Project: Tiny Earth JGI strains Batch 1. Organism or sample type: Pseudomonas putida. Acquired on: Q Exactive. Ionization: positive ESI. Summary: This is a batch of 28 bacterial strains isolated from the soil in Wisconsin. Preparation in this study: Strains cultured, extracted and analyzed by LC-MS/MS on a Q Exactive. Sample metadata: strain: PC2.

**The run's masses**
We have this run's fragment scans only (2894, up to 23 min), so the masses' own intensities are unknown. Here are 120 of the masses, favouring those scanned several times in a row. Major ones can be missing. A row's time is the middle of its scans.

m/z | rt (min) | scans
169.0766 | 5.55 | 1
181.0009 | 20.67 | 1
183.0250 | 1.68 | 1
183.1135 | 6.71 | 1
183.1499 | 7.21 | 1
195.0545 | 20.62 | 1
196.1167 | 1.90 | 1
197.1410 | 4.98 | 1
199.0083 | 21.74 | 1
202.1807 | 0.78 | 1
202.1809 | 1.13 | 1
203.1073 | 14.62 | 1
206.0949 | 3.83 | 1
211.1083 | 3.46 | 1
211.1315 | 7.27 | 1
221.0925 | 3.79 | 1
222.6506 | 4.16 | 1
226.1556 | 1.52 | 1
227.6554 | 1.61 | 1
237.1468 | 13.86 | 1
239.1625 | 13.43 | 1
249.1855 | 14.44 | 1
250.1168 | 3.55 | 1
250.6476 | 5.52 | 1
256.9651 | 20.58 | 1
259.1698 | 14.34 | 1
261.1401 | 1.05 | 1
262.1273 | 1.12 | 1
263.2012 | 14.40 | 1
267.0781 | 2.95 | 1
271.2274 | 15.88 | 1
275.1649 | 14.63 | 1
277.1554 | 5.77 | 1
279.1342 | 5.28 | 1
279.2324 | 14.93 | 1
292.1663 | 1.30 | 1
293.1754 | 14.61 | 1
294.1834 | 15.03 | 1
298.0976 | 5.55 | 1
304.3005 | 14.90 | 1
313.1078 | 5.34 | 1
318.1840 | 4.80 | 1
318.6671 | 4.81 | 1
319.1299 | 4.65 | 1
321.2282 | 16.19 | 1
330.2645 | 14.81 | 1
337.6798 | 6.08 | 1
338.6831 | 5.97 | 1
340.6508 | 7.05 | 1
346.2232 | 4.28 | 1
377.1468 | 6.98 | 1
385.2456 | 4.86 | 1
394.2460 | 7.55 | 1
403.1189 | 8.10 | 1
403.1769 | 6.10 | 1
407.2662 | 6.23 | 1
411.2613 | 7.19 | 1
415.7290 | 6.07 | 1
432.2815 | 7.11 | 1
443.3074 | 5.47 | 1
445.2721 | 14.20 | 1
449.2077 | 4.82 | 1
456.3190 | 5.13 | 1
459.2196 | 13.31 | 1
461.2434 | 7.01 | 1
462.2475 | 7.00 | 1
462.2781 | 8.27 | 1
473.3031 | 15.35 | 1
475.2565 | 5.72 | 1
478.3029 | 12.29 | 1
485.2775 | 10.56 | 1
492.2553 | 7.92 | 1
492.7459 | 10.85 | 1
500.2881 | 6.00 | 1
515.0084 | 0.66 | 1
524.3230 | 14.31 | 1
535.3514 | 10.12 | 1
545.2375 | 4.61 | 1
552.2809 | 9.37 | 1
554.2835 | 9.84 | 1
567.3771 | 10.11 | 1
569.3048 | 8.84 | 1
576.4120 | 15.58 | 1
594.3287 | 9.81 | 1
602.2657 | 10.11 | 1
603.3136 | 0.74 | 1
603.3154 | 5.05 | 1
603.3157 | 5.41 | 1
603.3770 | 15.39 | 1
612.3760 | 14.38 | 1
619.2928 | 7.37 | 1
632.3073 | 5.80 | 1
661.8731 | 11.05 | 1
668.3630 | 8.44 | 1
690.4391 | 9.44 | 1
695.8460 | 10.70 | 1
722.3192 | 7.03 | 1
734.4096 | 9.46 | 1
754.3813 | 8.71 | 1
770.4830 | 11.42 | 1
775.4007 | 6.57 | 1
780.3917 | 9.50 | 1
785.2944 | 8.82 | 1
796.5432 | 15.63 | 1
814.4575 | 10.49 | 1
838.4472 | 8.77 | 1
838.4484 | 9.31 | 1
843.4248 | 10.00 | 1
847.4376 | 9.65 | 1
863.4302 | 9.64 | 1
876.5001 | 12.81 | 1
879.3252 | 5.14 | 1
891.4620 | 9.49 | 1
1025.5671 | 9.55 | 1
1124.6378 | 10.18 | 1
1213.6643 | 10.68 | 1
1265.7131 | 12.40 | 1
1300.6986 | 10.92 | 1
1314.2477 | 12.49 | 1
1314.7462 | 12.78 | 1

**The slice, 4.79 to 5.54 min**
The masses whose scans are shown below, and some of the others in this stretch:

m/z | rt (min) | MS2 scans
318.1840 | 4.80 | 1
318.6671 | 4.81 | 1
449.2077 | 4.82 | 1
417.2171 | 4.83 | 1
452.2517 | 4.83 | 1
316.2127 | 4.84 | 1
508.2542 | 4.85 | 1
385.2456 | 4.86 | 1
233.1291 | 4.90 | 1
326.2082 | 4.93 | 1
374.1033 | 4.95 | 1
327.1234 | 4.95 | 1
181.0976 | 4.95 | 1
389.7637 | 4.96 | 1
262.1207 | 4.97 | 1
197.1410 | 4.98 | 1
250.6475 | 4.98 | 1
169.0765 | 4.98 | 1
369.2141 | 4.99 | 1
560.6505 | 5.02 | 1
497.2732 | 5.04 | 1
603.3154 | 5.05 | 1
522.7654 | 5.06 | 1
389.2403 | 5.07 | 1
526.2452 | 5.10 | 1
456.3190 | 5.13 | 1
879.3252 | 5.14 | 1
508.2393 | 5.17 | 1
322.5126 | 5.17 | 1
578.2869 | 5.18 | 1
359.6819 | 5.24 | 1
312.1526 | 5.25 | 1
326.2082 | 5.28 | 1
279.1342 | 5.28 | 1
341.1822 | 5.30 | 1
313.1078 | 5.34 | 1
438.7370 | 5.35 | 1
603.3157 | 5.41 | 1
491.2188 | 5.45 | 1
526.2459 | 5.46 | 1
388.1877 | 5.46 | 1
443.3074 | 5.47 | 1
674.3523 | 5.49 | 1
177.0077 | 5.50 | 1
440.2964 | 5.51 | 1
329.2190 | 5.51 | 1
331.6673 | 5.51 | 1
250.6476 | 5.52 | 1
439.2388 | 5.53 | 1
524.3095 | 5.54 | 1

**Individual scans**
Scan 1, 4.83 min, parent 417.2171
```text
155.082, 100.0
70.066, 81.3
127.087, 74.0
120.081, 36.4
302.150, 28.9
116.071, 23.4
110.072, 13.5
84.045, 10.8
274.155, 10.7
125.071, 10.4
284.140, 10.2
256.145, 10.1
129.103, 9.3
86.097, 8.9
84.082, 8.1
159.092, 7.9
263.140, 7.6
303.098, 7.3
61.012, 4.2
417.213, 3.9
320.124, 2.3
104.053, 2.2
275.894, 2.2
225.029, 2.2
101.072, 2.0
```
Low-mass fragments fit 159.092 C10H11N2+, 155.082 C7H11N2O2+, 129.103 C6H13N2O+, 127.087 C6H11N2O+, 125.071 C6H9N2O+, 120.081 C8H10N+, 116.071 C5H10NO2+, 110.072 C5H8N3+, 86.097 C5H12N+, 84.082 C5H10N+, 84.045 C4H6NO+. Possible markers: 120.081 (phenylalanine immonium). Formula: undetermined. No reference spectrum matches.

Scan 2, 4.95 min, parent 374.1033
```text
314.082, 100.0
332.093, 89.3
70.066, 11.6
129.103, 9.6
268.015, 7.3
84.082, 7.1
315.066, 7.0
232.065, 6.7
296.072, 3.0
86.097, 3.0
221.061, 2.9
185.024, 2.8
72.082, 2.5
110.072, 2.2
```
Ion formula probably C22H16NO5+. This ion alone may not settle the call. (p = 0.59).
Assigned peaks:
- 314.082: C20H12NO3+ (loss of C2H4O2)
- 315.066: C20H11O4+ (loss of C2H5NO)
- 332.093: C20H14NO4+ (loss of C2H2O)

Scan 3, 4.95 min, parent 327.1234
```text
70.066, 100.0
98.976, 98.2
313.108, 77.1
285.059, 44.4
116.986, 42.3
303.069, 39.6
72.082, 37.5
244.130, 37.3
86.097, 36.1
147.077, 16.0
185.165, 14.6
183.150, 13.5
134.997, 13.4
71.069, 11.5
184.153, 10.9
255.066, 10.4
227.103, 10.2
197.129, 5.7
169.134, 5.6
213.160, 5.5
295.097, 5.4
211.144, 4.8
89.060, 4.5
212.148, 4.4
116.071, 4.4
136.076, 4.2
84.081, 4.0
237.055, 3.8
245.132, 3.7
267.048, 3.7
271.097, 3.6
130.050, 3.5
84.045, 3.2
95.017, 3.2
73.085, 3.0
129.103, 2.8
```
Low-mass fragments fit 169.134 C9H17N2O+, 147.077 C5H11N2O3+, 86.097 C5H12N+. Possible markers: 86.097 (leucine or isoleucine immonium). Formula: undetermined. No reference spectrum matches.

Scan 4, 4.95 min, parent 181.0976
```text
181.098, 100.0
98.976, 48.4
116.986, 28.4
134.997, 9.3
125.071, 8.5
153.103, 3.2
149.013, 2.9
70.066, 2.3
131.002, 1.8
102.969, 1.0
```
Ion formula probably C9H13N2O2+. Possibly formed in the source.

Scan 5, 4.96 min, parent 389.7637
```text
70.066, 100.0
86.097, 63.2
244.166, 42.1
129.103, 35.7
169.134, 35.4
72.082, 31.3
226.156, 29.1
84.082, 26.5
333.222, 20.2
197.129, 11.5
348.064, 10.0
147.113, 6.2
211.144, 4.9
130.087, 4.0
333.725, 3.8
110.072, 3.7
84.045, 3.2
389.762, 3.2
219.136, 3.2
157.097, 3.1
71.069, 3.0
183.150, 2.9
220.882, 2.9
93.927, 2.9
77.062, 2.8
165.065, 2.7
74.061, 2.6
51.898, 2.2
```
Low-mass fragments fit 169.134 C9H17N2O+, 147.113 C6H15N2O2+, 129.103 C6H13N2O+, 86.097 C5H12N+. Possible markers: 86.097 (leucine or isoleucine immonium). Formula: undetermined. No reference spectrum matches.

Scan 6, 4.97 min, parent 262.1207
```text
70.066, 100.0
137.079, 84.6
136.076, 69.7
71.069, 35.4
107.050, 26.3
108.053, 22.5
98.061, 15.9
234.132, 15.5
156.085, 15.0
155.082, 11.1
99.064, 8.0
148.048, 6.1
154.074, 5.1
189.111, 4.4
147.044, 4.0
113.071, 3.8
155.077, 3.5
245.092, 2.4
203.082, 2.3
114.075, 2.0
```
Low-mass fragments fit 155.082 C7H11N2O2+, 136.076 C8H10NO+, 107.050 C7H7O+, 98.061 C5H8NO+. Possible markers: 136.076 (tyrosine immonium). Formula: undetermined. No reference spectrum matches.

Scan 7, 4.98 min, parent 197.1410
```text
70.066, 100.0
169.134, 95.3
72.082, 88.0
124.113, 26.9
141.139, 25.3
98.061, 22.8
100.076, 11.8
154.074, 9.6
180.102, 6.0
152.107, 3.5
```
Low-mass fragments fit 169.134 C9H17N2O+, 141.139 C8H17N2+, 124.113 C8H14N+, 100.076 C5H10NO+, 98.061 C5H8NO+. Formula: undetermined. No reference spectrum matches.

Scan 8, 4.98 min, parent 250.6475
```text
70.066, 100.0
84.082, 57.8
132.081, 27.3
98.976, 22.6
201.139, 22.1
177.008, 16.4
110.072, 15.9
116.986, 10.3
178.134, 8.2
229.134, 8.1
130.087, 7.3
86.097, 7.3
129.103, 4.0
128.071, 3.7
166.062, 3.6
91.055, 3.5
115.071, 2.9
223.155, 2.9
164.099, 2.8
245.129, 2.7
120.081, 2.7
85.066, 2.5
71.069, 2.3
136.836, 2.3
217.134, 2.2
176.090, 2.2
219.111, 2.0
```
Formula: undetermined. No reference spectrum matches.

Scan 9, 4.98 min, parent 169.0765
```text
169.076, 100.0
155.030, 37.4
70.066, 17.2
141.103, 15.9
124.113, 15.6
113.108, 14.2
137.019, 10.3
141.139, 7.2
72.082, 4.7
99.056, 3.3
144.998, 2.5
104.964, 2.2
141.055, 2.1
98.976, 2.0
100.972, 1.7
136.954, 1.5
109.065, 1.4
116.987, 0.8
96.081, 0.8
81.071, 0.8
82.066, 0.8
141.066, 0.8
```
Ion formula probably C11H9N2+. The call may need more than this one scan.

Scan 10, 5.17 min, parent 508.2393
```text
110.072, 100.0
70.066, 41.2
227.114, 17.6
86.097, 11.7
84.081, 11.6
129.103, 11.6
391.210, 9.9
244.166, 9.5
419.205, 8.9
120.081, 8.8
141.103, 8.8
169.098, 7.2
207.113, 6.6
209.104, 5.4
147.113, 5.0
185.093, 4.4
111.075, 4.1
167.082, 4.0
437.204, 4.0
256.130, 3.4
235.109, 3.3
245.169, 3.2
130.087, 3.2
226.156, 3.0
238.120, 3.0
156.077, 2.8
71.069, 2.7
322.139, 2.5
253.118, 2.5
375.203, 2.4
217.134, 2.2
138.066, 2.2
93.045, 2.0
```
Ion formula probably C21H35N5NaO8+. This ion alone may not settle the call. (p = 0.58).
Assigned peaks:
- 70.066: C4H8N+
- 84.081: C5H10N+
- 86.097: C5H12N+
- 110.072: C5H8N3+
- 120.081: C8H10N+
- 129.103: C6H13N2O+
- 141.103: C7H13N2O+
- 147.113: C6H15N2O2+
- 167.082: C8H11N2O2+
- 169.098: C8H13N2O2+
- 185.093: C8H13N2O3+
- 207.113: C11H15N2O2+
- 209.104: C9H13N4O2+
- 227.114: C9H15N4O3+
- 244.166: C11H22N3O3+

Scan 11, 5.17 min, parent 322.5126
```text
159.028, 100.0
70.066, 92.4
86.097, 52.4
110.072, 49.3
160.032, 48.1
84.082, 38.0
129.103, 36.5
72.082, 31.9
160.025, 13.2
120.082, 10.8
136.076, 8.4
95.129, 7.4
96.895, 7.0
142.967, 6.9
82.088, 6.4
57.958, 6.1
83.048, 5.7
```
Low-mass fragments fit 120.082 C8H10N+, 110.072 C5H8N3+, 86.097 C5H12N+, 84.082 C5H10N+. Possible markers: 110.072 (histidine immonium), 86.097 (leucine or isoleucine immonium), 84.082 (lysine or pipecolate immonium). Formula: undetermined. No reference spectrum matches.

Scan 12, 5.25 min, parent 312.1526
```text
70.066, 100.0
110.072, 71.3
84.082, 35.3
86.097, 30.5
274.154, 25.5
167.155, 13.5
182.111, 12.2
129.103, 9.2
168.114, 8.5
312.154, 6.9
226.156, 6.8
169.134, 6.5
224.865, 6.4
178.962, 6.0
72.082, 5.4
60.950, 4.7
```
Low-mass fragments fit 168.114 C8H14N3O+, 129.103 C6H13N2O+, 110.072 C5H8N3+, 86.097 C5H12N+, 84.082 C5H10N+. Possible markers: 110.072 (histidine immonium), 86.097 (leucine or isoleucine immonium), 84.082 (lysine or pipecolate immonium). Formula: undetermined. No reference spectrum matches.

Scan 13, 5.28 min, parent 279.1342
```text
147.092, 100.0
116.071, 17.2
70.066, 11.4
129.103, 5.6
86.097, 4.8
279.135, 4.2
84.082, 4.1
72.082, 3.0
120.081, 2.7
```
Likely alpha-ribazole, Cc1cc2ncn(C3OC(CO)C(O)C3O)c2cc1C (C14H18N2O4, [M+H]+). (p = 0.79). Class: Nucleoside and nucleotide analogues.
Assigned peaks:
- 70.066: C4H8N+
- 84.082: C5H10N+
- 86.097: C5H12N+
- 116.071: C5H10NO2+
- 129.103: C6H13N2O+
- 147.092: C9H11N2+ (piece *n1cnc2cc(C)c(C)cc21)
- 279.135: C14H19N2O4+ (precursor)
Possible structures for C14H18N2O4 [M+H]+ (probability):
- alpha-ribazole, Cc1cc2ncn(C3OC(CO)C(O)C3O)c2cc1C 79%
- none of these 21%

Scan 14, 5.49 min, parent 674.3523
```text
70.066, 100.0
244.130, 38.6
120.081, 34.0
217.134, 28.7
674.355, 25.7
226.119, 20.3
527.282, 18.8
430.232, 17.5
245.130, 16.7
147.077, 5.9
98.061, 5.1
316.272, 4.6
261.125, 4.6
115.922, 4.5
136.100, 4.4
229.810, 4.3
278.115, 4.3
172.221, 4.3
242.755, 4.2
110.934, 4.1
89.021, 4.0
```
Tentatively CC(C)C(NC(=O)C(CO)NC(=O)C(CCC(N)=O)NC(=O)C1CCCN1C(=O)C1CCCN1C(=O)C(N)Cc1ccccc1)C(=O)O or a related isomer (C32H47N7O9, [M+H]+). (p = 0.52). Class: Polypeptides.
Assigned peaks:
- 70.066: C4H8N+
- 98.061: C5H8NO+
- 120.081: C8H10N+
- 147.077: C5H11N2O3+
- 217.134: C13H17N2O+
- 226.119: C10H16N3O3+
- 244.130: C10H18N3O4+
- 245.130: C14H17N2O2+
- 261.125: C14H17N2O3+
- 278.115: C13H16N3O4+
- 316.272: C15H34N5O2+
- 430.232: C18H32N5O7+
- 674.355: C32H48N7O9+ (precursor)
Possible structures for C32H47N7O9 [M+H]+ (probability):
- CC(C)C(NC(=O)C(CO)NC(=O)C(CCC(N)=O)NC(=O)C1CCCN1C(=O)C1CCCN1C(=O)C(N)Cc1ccccc1)C(=O)O 19%
- CC(N)C(=O)NC(C(=O)N1CCCC1C(=O)NC(Cc1ccc(O)cc1)C(=O)N1CCCC1C(=O)NC(CCC(N)=O)C(=O)O)C(C)C 5%
- CC(C)C(NC(=O)C1CCCN1C(=O)C(N)Cc1ccccc1)C(=O)NC(CO)C(=O)N1CCCC1C(=O)NC(CCC(N)=O)C(=O)O (in silico) 4%
- none of these 72%

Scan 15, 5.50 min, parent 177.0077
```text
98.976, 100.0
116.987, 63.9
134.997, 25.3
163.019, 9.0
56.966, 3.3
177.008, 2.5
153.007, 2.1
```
Likely calcium adduct ion: CaC4H9O5+. (p = 0.91)

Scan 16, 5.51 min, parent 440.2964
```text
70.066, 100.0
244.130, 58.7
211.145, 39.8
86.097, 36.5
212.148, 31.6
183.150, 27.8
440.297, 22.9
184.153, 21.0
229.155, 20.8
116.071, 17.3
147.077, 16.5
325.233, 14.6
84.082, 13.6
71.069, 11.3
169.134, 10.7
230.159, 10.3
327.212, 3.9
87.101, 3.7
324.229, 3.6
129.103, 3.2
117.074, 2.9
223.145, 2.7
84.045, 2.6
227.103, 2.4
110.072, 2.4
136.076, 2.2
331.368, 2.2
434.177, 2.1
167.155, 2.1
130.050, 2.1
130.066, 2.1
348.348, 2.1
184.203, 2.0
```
Likely formula C22H38N4O5 ([M+H]+, ion C22H39N4O5+). What was isolated is the M+1 isotope of that ion. (p = 0.92)

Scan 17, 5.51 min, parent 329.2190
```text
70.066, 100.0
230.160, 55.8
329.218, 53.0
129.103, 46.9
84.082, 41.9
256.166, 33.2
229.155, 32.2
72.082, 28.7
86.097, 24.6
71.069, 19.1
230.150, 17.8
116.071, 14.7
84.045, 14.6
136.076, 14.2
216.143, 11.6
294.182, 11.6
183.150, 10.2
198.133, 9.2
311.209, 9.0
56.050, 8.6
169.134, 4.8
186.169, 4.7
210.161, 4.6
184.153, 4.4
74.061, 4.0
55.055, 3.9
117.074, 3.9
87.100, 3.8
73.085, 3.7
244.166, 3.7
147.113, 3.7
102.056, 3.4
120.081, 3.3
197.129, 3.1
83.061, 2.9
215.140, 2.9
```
Likely formula C15H28N4O4 ([M+H]+, ion C15H29N4O4+). (p = 0.82).
Assigned peaks:
- 56.050: C3H6N+
- 70.066: C4H8N+
- 72.082: C4H10N+
- 84.045: C4H6NO+
- 84.082: C5H10N+
- 86.097: C5H12N+
- 116.071: C5H10NO2+
- 129.103: C6H13N2O+
- 136.076: C8H10NO+
- 169.134: C9H17N2O+
- 183.150: C10H19N2O+
- 210.161: C11H20N3O+
- 229.155: C11H21N2O3+
- 230.150: C10H20N3O3+ (loss of C5H9NO)
- 256.166: C12H22N3O3+ (loss of C3H7NO)
- 294.182: C15H24N3O3+ (loss of H2O + NH3)
- 311.209: C15H27N4O3+ (loss of H2O)
- 329.218: C15H29N4O4+ (precursor)

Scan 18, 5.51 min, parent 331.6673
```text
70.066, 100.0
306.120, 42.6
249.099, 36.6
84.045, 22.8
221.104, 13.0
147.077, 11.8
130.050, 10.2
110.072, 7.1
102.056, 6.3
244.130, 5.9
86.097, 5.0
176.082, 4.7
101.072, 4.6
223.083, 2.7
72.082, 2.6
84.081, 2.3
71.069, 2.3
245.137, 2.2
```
Low-mass fragments fit 130.050 C5H8NO3+, 110.072 C5H8N3+, 102.056 C4H8NO2+, 86.097 C5H12N+, 84.045 C4H6NO+. Possible markers: 84.045 (glutamate or glutamine fragment). Formula: undetermined. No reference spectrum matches.

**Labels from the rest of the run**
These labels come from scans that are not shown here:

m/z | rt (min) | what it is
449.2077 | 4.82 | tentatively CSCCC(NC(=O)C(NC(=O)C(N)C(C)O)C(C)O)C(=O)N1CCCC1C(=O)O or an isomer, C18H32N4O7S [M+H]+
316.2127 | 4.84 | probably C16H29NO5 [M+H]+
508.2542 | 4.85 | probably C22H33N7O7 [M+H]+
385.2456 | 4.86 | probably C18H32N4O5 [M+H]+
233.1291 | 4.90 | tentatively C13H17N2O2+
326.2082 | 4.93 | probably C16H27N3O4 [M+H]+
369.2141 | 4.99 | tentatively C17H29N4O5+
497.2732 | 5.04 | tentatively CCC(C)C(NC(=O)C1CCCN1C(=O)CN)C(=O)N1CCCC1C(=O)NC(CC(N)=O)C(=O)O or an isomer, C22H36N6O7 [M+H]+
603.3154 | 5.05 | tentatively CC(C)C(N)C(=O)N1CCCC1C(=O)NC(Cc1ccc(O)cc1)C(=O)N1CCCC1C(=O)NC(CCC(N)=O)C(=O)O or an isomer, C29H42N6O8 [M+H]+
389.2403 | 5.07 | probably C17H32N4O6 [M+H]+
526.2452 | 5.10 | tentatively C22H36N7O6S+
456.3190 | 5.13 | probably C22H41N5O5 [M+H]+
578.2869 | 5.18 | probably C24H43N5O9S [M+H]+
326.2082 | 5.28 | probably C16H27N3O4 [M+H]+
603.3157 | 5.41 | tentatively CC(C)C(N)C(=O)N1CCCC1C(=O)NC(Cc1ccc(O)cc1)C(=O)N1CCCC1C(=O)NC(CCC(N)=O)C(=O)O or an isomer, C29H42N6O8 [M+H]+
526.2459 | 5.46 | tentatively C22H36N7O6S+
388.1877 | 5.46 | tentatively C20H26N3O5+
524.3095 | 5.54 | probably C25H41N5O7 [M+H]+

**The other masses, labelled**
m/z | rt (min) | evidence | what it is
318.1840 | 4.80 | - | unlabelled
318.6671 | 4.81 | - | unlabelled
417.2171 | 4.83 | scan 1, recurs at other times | unlabelled (perhaps background, or a peak's tail)
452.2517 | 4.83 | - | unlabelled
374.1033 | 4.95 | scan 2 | tentatively C22H16NO5+
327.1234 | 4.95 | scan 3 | unlabelled
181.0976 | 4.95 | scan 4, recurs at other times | tentatively C9H13N2O2+ (perhaps background, or a peak's tail)
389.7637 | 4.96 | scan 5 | unlabelled
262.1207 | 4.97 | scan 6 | unlabelled
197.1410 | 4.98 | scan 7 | unlabelled
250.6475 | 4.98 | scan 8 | unlabelled
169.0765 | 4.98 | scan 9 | tentatively C11H9N2+
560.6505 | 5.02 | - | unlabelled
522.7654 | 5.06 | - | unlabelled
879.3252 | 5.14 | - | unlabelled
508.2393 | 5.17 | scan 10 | tentatively C21H35N5NaO8+
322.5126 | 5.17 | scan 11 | unlabelled
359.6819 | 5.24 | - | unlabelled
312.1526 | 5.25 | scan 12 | unlabelled
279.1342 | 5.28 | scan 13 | likely alpha-ribazole, C14H18N2O4 [M+H]+
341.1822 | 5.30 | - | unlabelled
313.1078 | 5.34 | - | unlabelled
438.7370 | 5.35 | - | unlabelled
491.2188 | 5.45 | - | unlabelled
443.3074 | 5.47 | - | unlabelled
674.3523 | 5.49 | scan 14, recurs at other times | tentatively CC(C)C(NC(=O)C(CO)NC(=O)C(CCC(N)=O)NC(=O)C1CCCN1C(=O)C1CCCN1C(=O)C(N)Cc1ccccc1)C(=O)O or an isomer, C32H47N7O9 [M+H]+ (perhaps background, or a peak's tail)
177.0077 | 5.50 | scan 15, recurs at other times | probably a calcium adduct ion (perhaps background, or a peak's tail)
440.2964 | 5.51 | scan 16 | perhaps an isotope peak of C22H39N4O5+
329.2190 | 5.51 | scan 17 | probably C15H28N4O4 [M+H]+
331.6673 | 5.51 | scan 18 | unlabelled
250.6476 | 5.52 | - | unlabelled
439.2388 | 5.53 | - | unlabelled